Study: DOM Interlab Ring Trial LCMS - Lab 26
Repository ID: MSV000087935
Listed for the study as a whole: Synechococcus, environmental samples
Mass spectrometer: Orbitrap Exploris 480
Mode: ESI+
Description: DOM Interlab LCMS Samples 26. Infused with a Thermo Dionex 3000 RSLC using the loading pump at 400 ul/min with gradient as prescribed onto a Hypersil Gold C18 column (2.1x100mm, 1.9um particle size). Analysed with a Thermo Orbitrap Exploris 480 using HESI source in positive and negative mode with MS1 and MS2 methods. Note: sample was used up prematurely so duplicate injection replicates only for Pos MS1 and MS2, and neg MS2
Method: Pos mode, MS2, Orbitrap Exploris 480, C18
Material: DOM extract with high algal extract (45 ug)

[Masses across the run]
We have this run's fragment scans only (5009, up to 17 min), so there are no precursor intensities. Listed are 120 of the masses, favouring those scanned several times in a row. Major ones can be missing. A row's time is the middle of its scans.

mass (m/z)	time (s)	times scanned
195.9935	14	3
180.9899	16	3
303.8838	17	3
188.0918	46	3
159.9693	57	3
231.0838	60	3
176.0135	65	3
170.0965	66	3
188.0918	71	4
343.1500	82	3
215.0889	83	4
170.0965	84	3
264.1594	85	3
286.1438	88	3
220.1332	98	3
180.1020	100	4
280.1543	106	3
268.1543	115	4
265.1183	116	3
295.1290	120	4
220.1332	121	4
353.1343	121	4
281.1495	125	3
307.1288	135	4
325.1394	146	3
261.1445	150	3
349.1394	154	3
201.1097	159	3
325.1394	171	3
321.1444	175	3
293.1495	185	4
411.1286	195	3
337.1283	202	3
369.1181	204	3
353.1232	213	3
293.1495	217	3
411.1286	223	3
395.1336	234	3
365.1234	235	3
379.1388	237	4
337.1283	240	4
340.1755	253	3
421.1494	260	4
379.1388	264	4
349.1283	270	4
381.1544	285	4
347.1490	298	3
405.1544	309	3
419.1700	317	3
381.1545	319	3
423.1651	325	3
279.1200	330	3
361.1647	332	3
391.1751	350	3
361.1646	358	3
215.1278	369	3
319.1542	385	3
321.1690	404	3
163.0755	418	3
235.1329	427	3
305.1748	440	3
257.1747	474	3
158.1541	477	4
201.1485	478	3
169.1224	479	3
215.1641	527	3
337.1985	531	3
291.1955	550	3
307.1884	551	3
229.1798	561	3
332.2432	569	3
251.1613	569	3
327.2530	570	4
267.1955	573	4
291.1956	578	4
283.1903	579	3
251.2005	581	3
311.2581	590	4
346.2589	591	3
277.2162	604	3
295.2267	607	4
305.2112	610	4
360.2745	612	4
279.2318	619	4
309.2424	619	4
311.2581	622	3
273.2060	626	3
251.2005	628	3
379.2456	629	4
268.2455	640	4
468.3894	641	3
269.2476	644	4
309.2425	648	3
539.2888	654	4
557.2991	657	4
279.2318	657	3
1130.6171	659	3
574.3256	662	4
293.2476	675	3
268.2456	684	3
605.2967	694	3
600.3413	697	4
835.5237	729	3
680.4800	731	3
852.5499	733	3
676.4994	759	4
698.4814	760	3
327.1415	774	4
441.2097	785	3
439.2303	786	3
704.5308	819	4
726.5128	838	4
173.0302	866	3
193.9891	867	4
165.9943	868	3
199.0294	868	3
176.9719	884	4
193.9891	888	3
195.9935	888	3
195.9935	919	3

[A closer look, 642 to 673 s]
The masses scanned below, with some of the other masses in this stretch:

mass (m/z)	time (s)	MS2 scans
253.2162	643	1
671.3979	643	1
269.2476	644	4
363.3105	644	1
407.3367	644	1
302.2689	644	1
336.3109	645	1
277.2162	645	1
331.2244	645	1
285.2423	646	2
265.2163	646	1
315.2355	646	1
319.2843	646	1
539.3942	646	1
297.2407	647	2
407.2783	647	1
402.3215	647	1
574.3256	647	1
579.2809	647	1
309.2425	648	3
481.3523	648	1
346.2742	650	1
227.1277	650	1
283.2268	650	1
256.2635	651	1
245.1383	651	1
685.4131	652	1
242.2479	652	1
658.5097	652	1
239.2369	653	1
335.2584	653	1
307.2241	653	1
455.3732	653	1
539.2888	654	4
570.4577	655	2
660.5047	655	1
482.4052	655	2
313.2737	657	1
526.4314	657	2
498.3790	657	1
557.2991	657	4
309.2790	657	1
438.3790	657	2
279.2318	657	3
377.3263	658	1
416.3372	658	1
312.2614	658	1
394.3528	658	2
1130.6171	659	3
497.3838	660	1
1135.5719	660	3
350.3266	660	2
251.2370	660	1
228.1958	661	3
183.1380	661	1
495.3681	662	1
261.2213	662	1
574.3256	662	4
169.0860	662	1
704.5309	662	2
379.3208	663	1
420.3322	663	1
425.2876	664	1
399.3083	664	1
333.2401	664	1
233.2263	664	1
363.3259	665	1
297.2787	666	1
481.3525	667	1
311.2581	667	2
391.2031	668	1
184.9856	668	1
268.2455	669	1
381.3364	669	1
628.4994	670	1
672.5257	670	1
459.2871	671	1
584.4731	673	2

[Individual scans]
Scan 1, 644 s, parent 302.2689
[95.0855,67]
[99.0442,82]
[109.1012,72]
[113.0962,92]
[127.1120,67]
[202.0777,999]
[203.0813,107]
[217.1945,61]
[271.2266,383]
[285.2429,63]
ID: Best ion formula, uncertain: C17H36NO3+. Another ion of the same compound would help confirm this. Some main peaks are unassigned, so the spectrum may be mixed.

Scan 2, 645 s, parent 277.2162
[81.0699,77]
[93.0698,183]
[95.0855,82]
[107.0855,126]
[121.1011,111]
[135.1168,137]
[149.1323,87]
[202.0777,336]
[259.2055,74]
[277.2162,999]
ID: Ion formula C18H29O2+; adduct and structure open. Estimated probability 1.00.
Annotated peaks: 81.0699 C6H9+ | 93.0698 C7H9+ | 95.0855 C7H11+ | 107.0855 C8H11+ | 135.1168 C10H15+ | 149.1323 C11H17+ | 259.2055 C18H27O+ | 277.2162 precursor

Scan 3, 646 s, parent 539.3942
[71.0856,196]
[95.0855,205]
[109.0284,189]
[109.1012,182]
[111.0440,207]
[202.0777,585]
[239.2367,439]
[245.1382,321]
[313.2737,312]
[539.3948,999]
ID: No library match. No confident formula. By mass alone: 111.0440 C6H7O2+, 109.1012 C8H13+, 109.0284 C6H5O2+, 95.0855 C7H11+, 71.0856 C5H11+.

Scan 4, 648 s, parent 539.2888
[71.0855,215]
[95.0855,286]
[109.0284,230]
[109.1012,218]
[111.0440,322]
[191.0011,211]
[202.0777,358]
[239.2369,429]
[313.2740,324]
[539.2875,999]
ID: Ion formula C25H47O10S+; adduct and structure open. Another ion of the same compound would help confirm this. Estimated probability 0.93.
Annotated peaks: 71.0855 C5H11+ | 95.0855 C7H11+ | 109.0284 C6H5O2+ | 109.1012 C8H13+ | 111.0440 C6H7O2+ | 191.0011 C6H7O5S+ | 239.2369 C16H31O+ | 313.2740 C19H37O3+ | 539.2875 precursor

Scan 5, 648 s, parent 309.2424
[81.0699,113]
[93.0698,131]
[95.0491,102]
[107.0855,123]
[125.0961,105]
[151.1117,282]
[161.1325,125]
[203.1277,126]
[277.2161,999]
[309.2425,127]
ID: Probably FA 18:3;O methyl ester, C19H32O3, as [M+H]+. Estimated probability 0.75.
Annotated peaks: 81.0699 C6H9+ | 93.0698 C7H9+ | 95.0491 C6H7O+ | 107.0855 C8H11+ | 125.0961 C8H13O+ | 151.1117 C10H15O+ | 161.1325 C12H17+ | 277.2161 C18H29O2+ | 309.2425 precursor

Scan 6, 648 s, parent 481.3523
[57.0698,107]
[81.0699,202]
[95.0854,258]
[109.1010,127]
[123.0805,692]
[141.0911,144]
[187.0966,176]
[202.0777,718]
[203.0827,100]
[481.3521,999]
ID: Best ion formula, uncertain: C28H49O6+. Estimated probability 0.55.
Annotated peaks: 57.0698 C4H9+ | 81.0699 C6H9+ | 95.0854 C7H11+ | 109.1010 C8H13+ | 141.0911 C8H13O2+ | 187.0966 C9H15O4+ | 481.3521 precursor

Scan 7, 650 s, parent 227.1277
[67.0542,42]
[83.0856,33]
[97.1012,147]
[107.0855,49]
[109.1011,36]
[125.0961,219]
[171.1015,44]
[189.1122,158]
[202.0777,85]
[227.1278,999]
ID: Ion C12H19O4+, likely [M+H]+ of C12H18O4; structure open. Estimated probability 0.84.
Annotated peaks: 67.0542 C5H7+ | 83.0856 C6H11+ | 97.1012 C7H13+ | 107.0855 C8H11+ | 109.1011 C8H13+ | 125.0961 C8H13O+ | 171.1015 C9H15O3+ | 189.1122 C9H17O4+ | 227.1278 precursor
Chance of each structure for C12H18O4 [M+H]+: 10% C#CCOC(=O)CCCCCCCC(=O)O (in silico) | 90% something else

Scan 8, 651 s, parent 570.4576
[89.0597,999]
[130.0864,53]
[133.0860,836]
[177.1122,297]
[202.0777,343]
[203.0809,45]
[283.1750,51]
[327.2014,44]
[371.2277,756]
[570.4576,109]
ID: Ion C29H64NO9+, likely [M+NH4]+ of C29H60O9; structure open. Estimated probability 0.94. Likely class: Organooxygen compounds.
Annotated peaks: 89.0597 C4H9O2+ | 133.0860 C6H13O3+ | 177.1122 C8H17O4+ | 283.1750 C12H27O7+ | 327.2014 C14H31O8+ | 371.2277 C16H35O9+ | 570.4576 precursor
Chance of each structure for C29H60O9 [M+NH4]+: 26% CCCCCCCCCCCC(C)OCCOCCOCCOCCOCCOCCOCCOCCO | 14% CCCCCCCCCCCCCOCCOCCOCCOCCOCCOCCOCCOCCO | 4% CCCCCCCCCCC(CC)OCCOCCOCCOCCOCCOCCOCCOCCO (in silico) | 3% CCCCCCC(CCCCCC)OCCOCCOCCOCCOCCOCCOCCOCCO (in silico) | 53% something else

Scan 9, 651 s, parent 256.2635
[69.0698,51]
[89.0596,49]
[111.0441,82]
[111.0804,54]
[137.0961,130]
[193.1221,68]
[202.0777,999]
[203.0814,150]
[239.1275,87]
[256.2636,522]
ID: Best ion formula, uncertain: C16H34NO+. Another ion of the same compound would help confirm this.

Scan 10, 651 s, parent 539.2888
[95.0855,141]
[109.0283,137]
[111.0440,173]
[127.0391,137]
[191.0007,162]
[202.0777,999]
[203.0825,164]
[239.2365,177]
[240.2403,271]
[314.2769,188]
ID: Ion formula C25H47O10S+; adduct and structure open. Another ion of the same compound would help confirm this. Estimated probability 0.90.
Annotated peaks: 95.0855 C7H11+ | 109.0283 C6H5O2+ | 111.0440 C6H7O2+ | 127.0391 C6H7O3+ | 191.0007 C6H7O5S+ | 239.2365 C16H31O+

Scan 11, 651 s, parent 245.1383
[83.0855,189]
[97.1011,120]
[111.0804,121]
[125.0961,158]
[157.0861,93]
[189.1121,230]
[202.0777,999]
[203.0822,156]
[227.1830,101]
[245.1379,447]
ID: Ion formula C12H21O5+; adduct and structure open. Another ion of the same compound would help confirm this.

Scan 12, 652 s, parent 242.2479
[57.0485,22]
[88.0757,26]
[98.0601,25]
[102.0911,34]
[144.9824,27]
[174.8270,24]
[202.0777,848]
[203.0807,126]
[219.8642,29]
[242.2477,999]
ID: Best ion formula, uncertain: C15H32NO+. Another ion of the same compound would help confirm this.

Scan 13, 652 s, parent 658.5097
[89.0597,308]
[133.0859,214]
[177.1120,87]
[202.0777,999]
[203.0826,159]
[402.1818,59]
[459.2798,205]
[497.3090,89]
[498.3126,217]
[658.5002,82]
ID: Ion formula C33H72NO11+; adduct and structure open. This scan alone may not settle the call.

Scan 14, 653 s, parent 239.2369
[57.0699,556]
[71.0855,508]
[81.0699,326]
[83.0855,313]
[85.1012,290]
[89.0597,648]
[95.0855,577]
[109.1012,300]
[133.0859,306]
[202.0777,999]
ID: Ion C16H31O+, likely [M+H]+ of C16H30O; structure open. Estimated probability 0.88.
Annotated peaks: 57.0699 C4H9+ | 71.0855 C5H11+ | 81.0699 C6H9+ | 83.0855 C6H11+ | 85.1012 C6H13+ | 95.0855 C7H11+ | 109.1012 C8H13+

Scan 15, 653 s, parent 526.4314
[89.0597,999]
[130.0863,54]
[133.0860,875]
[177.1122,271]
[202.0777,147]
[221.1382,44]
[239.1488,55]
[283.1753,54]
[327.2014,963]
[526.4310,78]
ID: Ion C27H60NO8+, likely [M+NH4]+ of C27H56O8; structure open. Estimated probability 0.98. Likely class: Organooxygen compounds.
Annotated peaks: 239.1488 C10H23O6+ | 283.1753 C12H27O7+ | 327.2014 C14H31O8+ | 526.4310 precursor
Chance of each structure for C27H56O8 [M+NH4]+: 19% CCCCCCCCCCCCCOCCOCCOCCOCCOCCOCCOCCO | 10% CCCCCCCCCCCC(C)OCCOCCOCCOCCOCCOCCOCCO (in silico) | 71% something else

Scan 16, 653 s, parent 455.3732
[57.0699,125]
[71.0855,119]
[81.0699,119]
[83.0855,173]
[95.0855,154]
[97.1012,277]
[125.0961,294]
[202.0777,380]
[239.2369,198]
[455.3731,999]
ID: Best ion formula, uncertain: C27H51O5+. Estimated probability 0.88.
Annotated peaks: 57.0699 C4H9+ | 71.0855 C5H11+ | 81.0699 C6H9+ | 83.0855 C6H11+ | 95.0855 C7H11+ | 97.1012 C7H13+ | 125.0961 C8H13O+ | 239.2369 C16H31O+ | 455.3731 precursor

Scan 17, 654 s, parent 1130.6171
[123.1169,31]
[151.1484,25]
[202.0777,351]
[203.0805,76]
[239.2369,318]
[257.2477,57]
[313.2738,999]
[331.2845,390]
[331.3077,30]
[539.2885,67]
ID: A weak lead: SQMG 16:0, C25H48O11S, [2M+NH4]+. Another ion of the same compound would help confirm this. Estimated probability 0.68.
Annotated peaks: 239.2369 C16H31O+ | 257.2477 C16H33O2+ | 313.2738 C19H37O3+ | 331.2845 C19H39O4+

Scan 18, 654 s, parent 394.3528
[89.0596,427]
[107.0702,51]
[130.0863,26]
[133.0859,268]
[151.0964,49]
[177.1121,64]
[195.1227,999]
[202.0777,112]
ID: Ion C21H48NO5+, likely [M+NH4]+ of C21H44O5; structure open. Estimated probability 0.97. Likely class: Organooxygen compounds.
Annotated peaks: 107.0702 C4H11O3+ | 151.0964 C6H15O4+ | 195.1227 C8H19O5+
Chance of each structure for C21H44O5 [M+NH4]+: 13% 2-[2-[2-(2-tridecoxyethoxy)ethoxy]ethoxy]ethanol, CCCCCCCCCCCCCOCCOCCOCCOCCO | 6% 2-[2-[2-(2-tridecan-7-yloxyethoxy)ethoxy]ethoxy]ethanol, CCCCCCC(CCCCCC)OCCOCCOCCOCCO | 4% CCCCCCCCCCCC(C)OCCOCCOCCOCCO (in silico) | 77% something else

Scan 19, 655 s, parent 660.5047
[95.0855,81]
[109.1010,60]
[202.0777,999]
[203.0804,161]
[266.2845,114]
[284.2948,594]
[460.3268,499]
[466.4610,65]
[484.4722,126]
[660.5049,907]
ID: Ion C36H70NO9+, likely [M+H]+ of C36H69NO9; structure open. This scan alone may not settle the call. Estimated probability 0.76.
Annotated peaks: 95.0855 C7H11+ | 109.1010 C8H13+ | 266.2845 C18H36N+ | 284.2948 C18H38NO+ | 460.3268 C24H46NO7+ | 466.4610 C30H60NO2+ | 484.4722 C30H62NO3+ | 660.5049 precursor

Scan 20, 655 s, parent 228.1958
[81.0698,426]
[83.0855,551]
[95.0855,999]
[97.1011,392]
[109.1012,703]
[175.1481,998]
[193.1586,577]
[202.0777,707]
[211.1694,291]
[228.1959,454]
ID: Ion formula C13H26NO2+; adduct and structure open. Estimated probability 1.00. Likely class: Fatty Acyls.
Annotated peaks: 81.0698 C6H9+ | 83.0855 C6H11+ | 95.0855 C7H11+ | 97.1011 C7H13+ | 109.1012 C8H13+ | 175.1481 C13H19+ | 193.1586 C13H21O+ | 211.1694 C13H23O2+ | 228.1959 precursor

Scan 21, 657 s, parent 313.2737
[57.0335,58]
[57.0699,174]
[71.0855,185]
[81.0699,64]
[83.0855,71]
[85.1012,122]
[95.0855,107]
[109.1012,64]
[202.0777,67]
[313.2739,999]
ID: Ion formula C19H37O3+; adduct and structure open. Estimated probability 1.00. Likely class: Glycerolipids. May be an in-source fragment.
Annotated peaks: 57.0335 C3H5O+ | 57.0699 C4H9+ | 71.0855 C5H11+ | 81.0699 C6H9+ | 83.0855 C6H11+ | 85.1012 C6H13+ | 95.0855 C7H11+ | 109.1012 C8H13+ | 313.2739 precursor

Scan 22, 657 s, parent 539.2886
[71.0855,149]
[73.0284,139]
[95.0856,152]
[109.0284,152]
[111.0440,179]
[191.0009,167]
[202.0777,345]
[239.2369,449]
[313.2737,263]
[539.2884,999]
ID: Ion formula C25H47O10S+; adduct and structure open. Another ion of the same compound would help confirm this. Estimated probability 0.93.
Annotated peaks: 71.0855 C5H11+ | 73.0284 C3H5O2+ | 95.0856 C7H11+ | 109.0284 C6H5O2+ | 111.0440 C6H7O2+ | 191.0009 C6H7O5S+ | 239.2369 C16H31O+ | 313.2737 C19H37O3+ | 539.2884 precursor

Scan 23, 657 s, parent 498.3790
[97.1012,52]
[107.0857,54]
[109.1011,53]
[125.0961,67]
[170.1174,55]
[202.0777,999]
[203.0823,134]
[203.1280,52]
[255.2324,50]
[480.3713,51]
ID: Best ion formula, uncertain: C28H52NO6+.

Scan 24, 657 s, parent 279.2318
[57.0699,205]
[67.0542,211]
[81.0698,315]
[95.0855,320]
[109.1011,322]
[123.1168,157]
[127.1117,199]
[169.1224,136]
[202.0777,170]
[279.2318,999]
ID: Ion formula C18H31O2+; adduct and structure open. Estimated probability 1.00. Likely class: Fatty Acyls.
Annotated peaks: 57.0699 C4H9+ | 67.0542 C5H7+ | 81.0698 C6H9+ | 95.0855 C7H11+ | 109.1011 C8H13+ | 123.1168 C9H15+ | 127.1117 C8H15O+ | 169.1224 C10H17O2+ | 279.2318 precursor

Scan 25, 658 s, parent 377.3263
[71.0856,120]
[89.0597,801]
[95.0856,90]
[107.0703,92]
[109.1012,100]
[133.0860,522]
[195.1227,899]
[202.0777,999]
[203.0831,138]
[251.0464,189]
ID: Comes out with scan 18, and the two masses fit one molecule, C21H44O5, as [M+NH4]+ there and [M+H]+ here. That would make the ion C21H45O5+.
Annotated peaks: 71.0856 C5H11+ | 95.0856 C7H11+ | 107.0703 C4H11O3+ | 109.1012 C8H13+ | 195.1227 C8H19O5+

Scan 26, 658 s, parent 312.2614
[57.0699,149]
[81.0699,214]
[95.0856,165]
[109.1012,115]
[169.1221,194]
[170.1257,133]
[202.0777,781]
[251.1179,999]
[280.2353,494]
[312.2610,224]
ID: Best ion formula, uncertain: C19H35O3+. The selected precursor is its M+1 isotope peak.

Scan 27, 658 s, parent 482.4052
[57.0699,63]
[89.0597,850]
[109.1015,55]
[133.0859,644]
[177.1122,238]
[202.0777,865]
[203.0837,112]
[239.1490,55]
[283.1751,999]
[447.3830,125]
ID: Ion C25H56NO7+, likely [M+NH4]+ of C25H52O7; structure open. Estimated probability 0.97. Likely class: Organooxygen compounds.
Annotated peaks: 57.0699 C4H9+ | 109.1015 C8H13+ | 239.1490 C10H23O6+ | 283.1751 C12H27O7+
Chance of each structure for C25H52O7 [M+NH4]+: 17% CCCCCCCCCCCCCOCCOCCOCCOCCOCCOCCO | 6% CCCCCCCCCCCC(C)OCCOCCOCCOCCOCCOCCO (in silico) | 77% something else

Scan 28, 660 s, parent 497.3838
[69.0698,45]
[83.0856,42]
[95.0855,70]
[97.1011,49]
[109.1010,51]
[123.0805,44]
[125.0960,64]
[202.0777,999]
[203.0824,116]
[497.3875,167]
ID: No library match. No confident formula. By mass alone: 125.0960 C8H13O+, 109.1010 C8H13+, 95.0855 C7H11+.

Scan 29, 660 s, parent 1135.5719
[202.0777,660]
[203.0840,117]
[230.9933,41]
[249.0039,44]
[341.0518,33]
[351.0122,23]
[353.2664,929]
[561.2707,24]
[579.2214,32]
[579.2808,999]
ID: Appears at about the same time as scan 17, and together they fit one molecule, C25H48O11S, as [2M+NH4]+ there and [2M+Na]+ here. So this ion is probably C50H96NaO22S2+.
Annotated peaks: 353.2664 C19H38NaO4+

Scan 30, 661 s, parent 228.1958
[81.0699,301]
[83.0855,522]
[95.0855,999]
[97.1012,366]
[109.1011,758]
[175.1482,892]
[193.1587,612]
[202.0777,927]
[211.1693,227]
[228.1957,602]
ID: Ion formula C13H26NO2+; adduct and structure open. Estimated probability 1.00.
Annotated peaks: 81.0699 C6H9+ | 83.0855 C6H11+ | 95.0855 C7H11+ | 97.1012 C7H13+ | 109.1011 C8H13+ | 175.1482 C13H19+ | 193.1587 C13H21O+ | 211.1693 C13H23O2+ | 228.1957 precursor

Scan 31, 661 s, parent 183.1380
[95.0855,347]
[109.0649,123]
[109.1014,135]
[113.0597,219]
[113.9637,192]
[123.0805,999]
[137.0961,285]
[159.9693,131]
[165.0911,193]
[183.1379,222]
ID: Ion formula C11H19O2+; adduct and structure open. Estimated probability 1.00.
Annotated peaks: 95.0855 C7H11+ | 109.0649 C7H9O+ | 109.1014 C8H13+ | 113.0597 C6H9O2+ | 137.0961 C9H13O+ | 183.1379 precursor

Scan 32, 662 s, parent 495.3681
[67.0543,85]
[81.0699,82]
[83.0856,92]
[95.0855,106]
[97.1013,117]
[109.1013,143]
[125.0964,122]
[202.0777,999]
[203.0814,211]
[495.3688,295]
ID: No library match. No confident formula. By mass alone: 125.0964 C8H13O+, 109.1013 C8H13+, 97.1013 C7H13+, 95.0855 C7H11+, 83.0856 C6H11+, 81.0699 C6H9+, 67.0543 C5H7+.

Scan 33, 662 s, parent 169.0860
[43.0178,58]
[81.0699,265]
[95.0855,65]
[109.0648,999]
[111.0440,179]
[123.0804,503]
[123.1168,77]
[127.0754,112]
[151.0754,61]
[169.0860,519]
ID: Ion C9H13O3+, likely [M+H]+ of C9H12O3; structure open. Estimated probability 0.83.
Annotated peaks: 43.0178 C2H3O+ | 81.0699 C6H9+ | 95.0855 C7H11+ | 109.0648 C7H9O+ | 111.0440 C6H7O2+ | 127.0754 C7H11O2+ | 151.0754 C9H11O2+ | 169.0860 precursor
Chance of each structure for C9H12O3 [M+H]+: 27% 3-methyl-2-(3-oxobutyl)-2H-furan-5-one, CC(=O)CCC1OC(=O)C=C1C | 14% 3,5-dimethyl-5-(2-oxopropyl)furan-2-one, CC(=O)CC1(C)C=C(C)C(=O)O1 | 5% CC(=O)CCC1=C(C)COC1=O (in silico) | 54% something else

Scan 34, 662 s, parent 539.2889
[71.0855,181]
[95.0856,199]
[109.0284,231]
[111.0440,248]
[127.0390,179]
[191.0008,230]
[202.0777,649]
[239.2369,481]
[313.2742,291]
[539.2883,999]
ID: Ion formula C25H47O10S+; adduct and structure open. Another ion of the same compound would help confirm this. Estimated probability 0.91.
Annotated peaks: 71.0855 C5H11+ | 95.0856 C7H11+ | 109.0284 C6H5O2+ | 111.0440 C6H7O2+ | 127.0390 C6H7O3+ | 191.0008 C6H7O5S+ | 239.2369 C16H31O+ | 313.2742 C19H37O3+ | 539.2883 precursor

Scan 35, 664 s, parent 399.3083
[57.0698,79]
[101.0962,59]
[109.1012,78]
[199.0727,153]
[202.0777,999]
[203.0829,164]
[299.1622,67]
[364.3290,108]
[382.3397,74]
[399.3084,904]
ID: Ion formula C21H44NaO5+; adduct and structure open. Another ion of the same compound would help confirm this.

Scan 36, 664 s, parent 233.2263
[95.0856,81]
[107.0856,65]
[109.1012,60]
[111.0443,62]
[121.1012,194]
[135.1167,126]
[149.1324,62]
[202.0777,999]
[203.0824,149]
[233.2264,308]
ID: Ion formula C17H29+; adduct and structure open. Another ion of the same compound would help confirm this. Some main peaks are unassigned, so the spectrum may be mixed.

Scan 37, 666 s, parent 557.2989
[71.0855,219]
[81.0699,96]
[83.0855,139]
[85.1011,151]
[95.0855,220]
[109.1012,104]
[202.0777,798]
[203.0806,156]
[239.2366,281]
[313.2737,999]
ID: This mass peaks at the same time as that of scan 17, and the two masses fit one molecule, C25H48O11S, as [2M+NH4]+ there and [M+H]+ here. A weak lead: SQMG 16:0, C25H48O11S, [M+H]+. Estimated probability 0.54.
Annotated peaks: 71.0855 C5H11+ | 81.0699 C6H9+ | 83.0855 C6H11+ | 85.1011 C6H13+ | 95.0855 C7H11+ | 109.1012 C8H13+ | 239.2366 C16H31O+ | 313.2737 C19H37O3+

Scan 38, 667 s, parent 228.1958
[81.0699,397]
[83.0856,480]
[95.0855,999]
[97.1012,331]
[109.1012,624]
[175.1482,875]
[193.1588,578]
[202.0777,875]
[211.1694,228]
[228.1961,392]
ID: Ion formula C13H26NO2+; adduct and structure open. Estimated probability 1.00.
Annotated peaks: 81.0699 C6H9+ | 83.0856 C6H11+ | 95.0855 C7H11+ | 97.1012 C7H13+ | 109.1012 C8H13+ | 175.1482 C13H19+ | 193.1588 C13H21O+ | 211.1694 C13H23O2+ | 228.1961 precursor

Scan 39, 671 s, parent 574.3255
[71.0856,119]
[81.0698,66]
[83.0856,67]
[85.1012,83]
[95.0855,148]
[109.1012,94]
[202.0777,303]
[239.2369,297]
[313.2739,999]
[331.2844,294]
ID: This mass peaks at the same time as that of scan 17, and together they fit one molecule, C25H48O11S, as [2M+NH4]+ there and [M+NH4]+ here. A weak lead: SQMG 16:0, C25H48O11S, [M+NH4]+. Estimated probability 0.54.
Annotated peaks: 71.0856 C5H11+ | 81.0698 C6H9+ | 83.0856 C6H11+ | 85.1012 C6H13+ | 95.0855 C7H11+ | 109.1012 C8H13+ | 239.2369 C16H31O+ | 313.2739 C19H37O3+ | 331.2844 C19H39O4+

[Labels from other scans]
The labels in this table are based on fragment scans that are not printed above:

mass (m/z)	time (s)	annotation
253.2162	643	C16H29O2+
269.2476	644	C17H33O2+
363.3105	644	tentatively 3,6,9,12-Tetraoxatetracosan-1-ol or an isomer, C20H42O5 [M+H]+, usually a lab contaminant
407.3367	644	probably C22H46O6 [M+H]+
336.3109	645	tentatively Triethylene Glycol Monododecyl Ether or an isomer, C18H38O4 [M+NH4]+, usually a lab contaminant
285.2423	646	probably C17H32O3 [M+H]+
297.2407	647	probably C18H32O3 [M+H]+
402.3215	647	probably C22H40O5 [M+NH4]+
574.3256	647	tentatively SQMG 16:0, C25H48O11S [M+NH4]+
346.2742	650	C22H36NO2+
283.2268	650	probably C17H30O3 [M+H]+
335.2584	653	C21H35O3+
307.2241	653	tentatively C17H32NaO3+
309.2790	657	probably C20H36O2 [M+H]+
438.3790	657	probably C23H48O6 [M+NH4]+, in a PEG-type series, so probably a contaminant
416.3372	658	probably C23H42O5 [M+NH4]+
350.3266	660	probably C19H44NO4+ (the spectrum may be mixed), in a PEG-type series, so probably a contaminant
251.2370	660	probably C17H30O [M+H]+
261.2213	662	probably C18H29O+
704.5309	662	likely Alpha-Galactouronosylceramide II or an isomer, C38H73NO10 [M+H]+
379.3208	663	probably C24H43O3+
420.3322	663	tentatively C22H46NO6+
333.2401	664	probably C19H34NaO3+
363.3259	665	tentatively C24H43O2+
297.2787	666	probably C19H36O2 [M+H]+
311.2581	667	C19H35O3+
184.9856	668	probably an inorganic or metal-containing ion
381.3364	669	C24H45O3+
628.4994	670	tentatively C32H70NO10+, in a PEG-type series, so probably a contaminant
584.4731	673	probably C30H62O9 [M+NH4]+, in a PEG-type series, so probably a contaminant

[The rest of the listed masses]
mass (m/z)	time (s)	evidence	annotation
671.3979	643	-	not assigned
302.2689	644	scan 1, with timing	probably [M+NH4]+ of the molecule that gives 285.2423 (C17H32O3)
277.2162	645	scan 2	C18H29O2+
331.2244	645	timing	probably [M+Na]+ of the molecule that gives 309.2425 (likely FA 18:3;O methyl ester)
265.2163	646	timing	probably [M+H-H2O]+ of the molecule that gives 283.2268 (C17H30O3)
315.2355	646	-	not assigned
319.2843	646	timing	probably [M+H]+ of the molecule that gives 336.3109 (tentatively Triethylene Glycol Monododecyl Ether or an isomer), usually a lab contaminant
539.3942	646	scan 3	not assigned
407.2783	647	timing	probably [M+Na]+ of the molecule that gives 402.3215 (C22H40O5)
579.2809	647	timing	probably [M+Na]+ of the molecule that gives 574.3256 (tentatively SQMG 16:0)
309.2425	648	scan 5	likely FA 18:3;O methyl ester, C19H32O3 [M+H]+
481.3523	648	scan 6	tentatively C28H49O6+
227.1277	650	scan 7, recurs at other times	probably C12H18O4 [M+H]+ (perhaps background, or a peak's tail)
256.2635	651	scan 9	tentatively C16H34NO+
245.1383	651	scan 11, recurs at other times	probably C12H21O5+ (perhaps background, or a peak's tail)
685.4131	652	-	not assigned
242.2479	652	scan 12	tentatively C15H32NO+
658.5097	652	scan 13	probably C33H72NO11+
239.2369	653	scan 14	probably C16H30O [M+H]+
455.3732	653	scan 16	tentatively C27H51O5+
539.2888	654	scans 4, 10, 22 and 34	probably C25H47O10S+
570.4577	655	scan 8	probably C29H60O9 [M+NH4]+, in a PEG-type series, so probably a contaminant
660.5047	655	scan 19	probably C36H69NO9 [M+H]+
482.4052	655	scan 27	probably C25H52O7 [M+NH4]+, in a PEG-type series, so probably a contaminant
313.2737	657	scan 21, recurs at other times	C19H37O3+ (perhaps background, or a peak's tail)
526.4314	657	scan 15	probably C27H56O8 [M+NH4]+, in a PEG-type series, so probably a contaminant
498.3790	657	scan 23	tentatively C28H52NO6+
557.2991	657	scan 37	tentatively SQMG 16:0, C25H48O11S [M+H]+
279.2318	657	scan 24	C18H31O2+
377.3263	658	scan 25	probably C21H44O5 [M+H]+
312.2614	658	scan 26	perhaps an isotope peak of C19H35O3+
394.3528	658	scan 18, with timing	probably [M+NH4]+ of the molecule that gives 377.3263 (C21H44O5)
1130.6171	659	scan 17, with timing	probably [2M+NH4]+ of the molecule that gives 557.2991 (tentatively SQMG 16:0)
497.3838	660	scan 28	not assigned
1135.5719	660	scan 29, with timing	probably [2M+Na]+ of the molecule that gives 557.2991 (tentatively SQMG 16:0)
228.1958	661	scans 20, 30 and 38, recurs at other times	C13H26NO2+ (perhaps background, or a peak's tail)
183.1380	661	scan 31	C11H19O2+
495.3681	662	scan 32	not assigned
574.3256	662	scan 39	tentatively SQMG 16:0, C25H48O11S [M+NH4]+
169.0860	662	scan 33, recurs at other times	probably C9H12O3 [M+H]+ (perhaps background, or a peak's tail)
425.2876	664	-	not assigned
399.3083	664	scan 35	probably C21H44NaO5+
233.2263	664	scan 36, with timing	probably [M+H-H2O]+ of the molecule that gives 251.2370 (C17H30O)
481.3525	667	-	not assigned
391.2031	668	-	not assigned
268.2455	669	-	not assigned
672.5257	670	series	likely a PEG-type polymer or detergent, one of a series with steps of C2H4O
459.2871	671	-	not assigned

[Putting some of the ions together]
- At 645 s, 2 masses probably come from one molecule, tentatively Triethylene Glycol Monododecyl Ether or an isomer (C18H38O4), usually a lab contaminant: 336.3109 [M+NH4]+ and 319.2843 [M+H]+.
- At 646 s, 2 masses probably come from one molecule, C17H32O3: 285.2423 [M+H]+ and 302.2689 [M+NH4]+.
- At 647 s, 2 masses probably come from one molecule, C22H40O5: 402.3215 [M+NH4]+ and 407.2783 [M+Na]+.
- At 647 s, 2 masses probably come from one molecule, tentatively SQMG 16:0 (C25H48O11S): 574.3256 [M+NH4]+ and 579.2809 [M+Na]+.
- At 648 s, 2 masses probably come from one molecule, likely FA 18:3;O methyl ester (C19H32O3): 309.2425 [M+H]+ and 331.2244 [M+Na]+.
- At 650 s, 2 masses probably come from one molecule, C17H30O3: 283.2268 [M+H]+ and 265.2163 [M+H-H2O]+.
- At 657 s, 3 masses probably come from one molecule, tentatively SQMG 16:0 (C25H48O11S): 557.2991 [M+H]+, 1135.5719 [2M+Na]+ and 1130.6171 [2M+NH4]+.
- At 658 s, 2 masses probably come from one molecule, C21H44O5: 377.3263 [M+H]+ and 394.3528 [M+NH4]+.
- At 660 s, 2 masses probably come from one molecule, C17H30O: 251.2370 [M+H]+ and 233.2263 [M+H-H2O]+.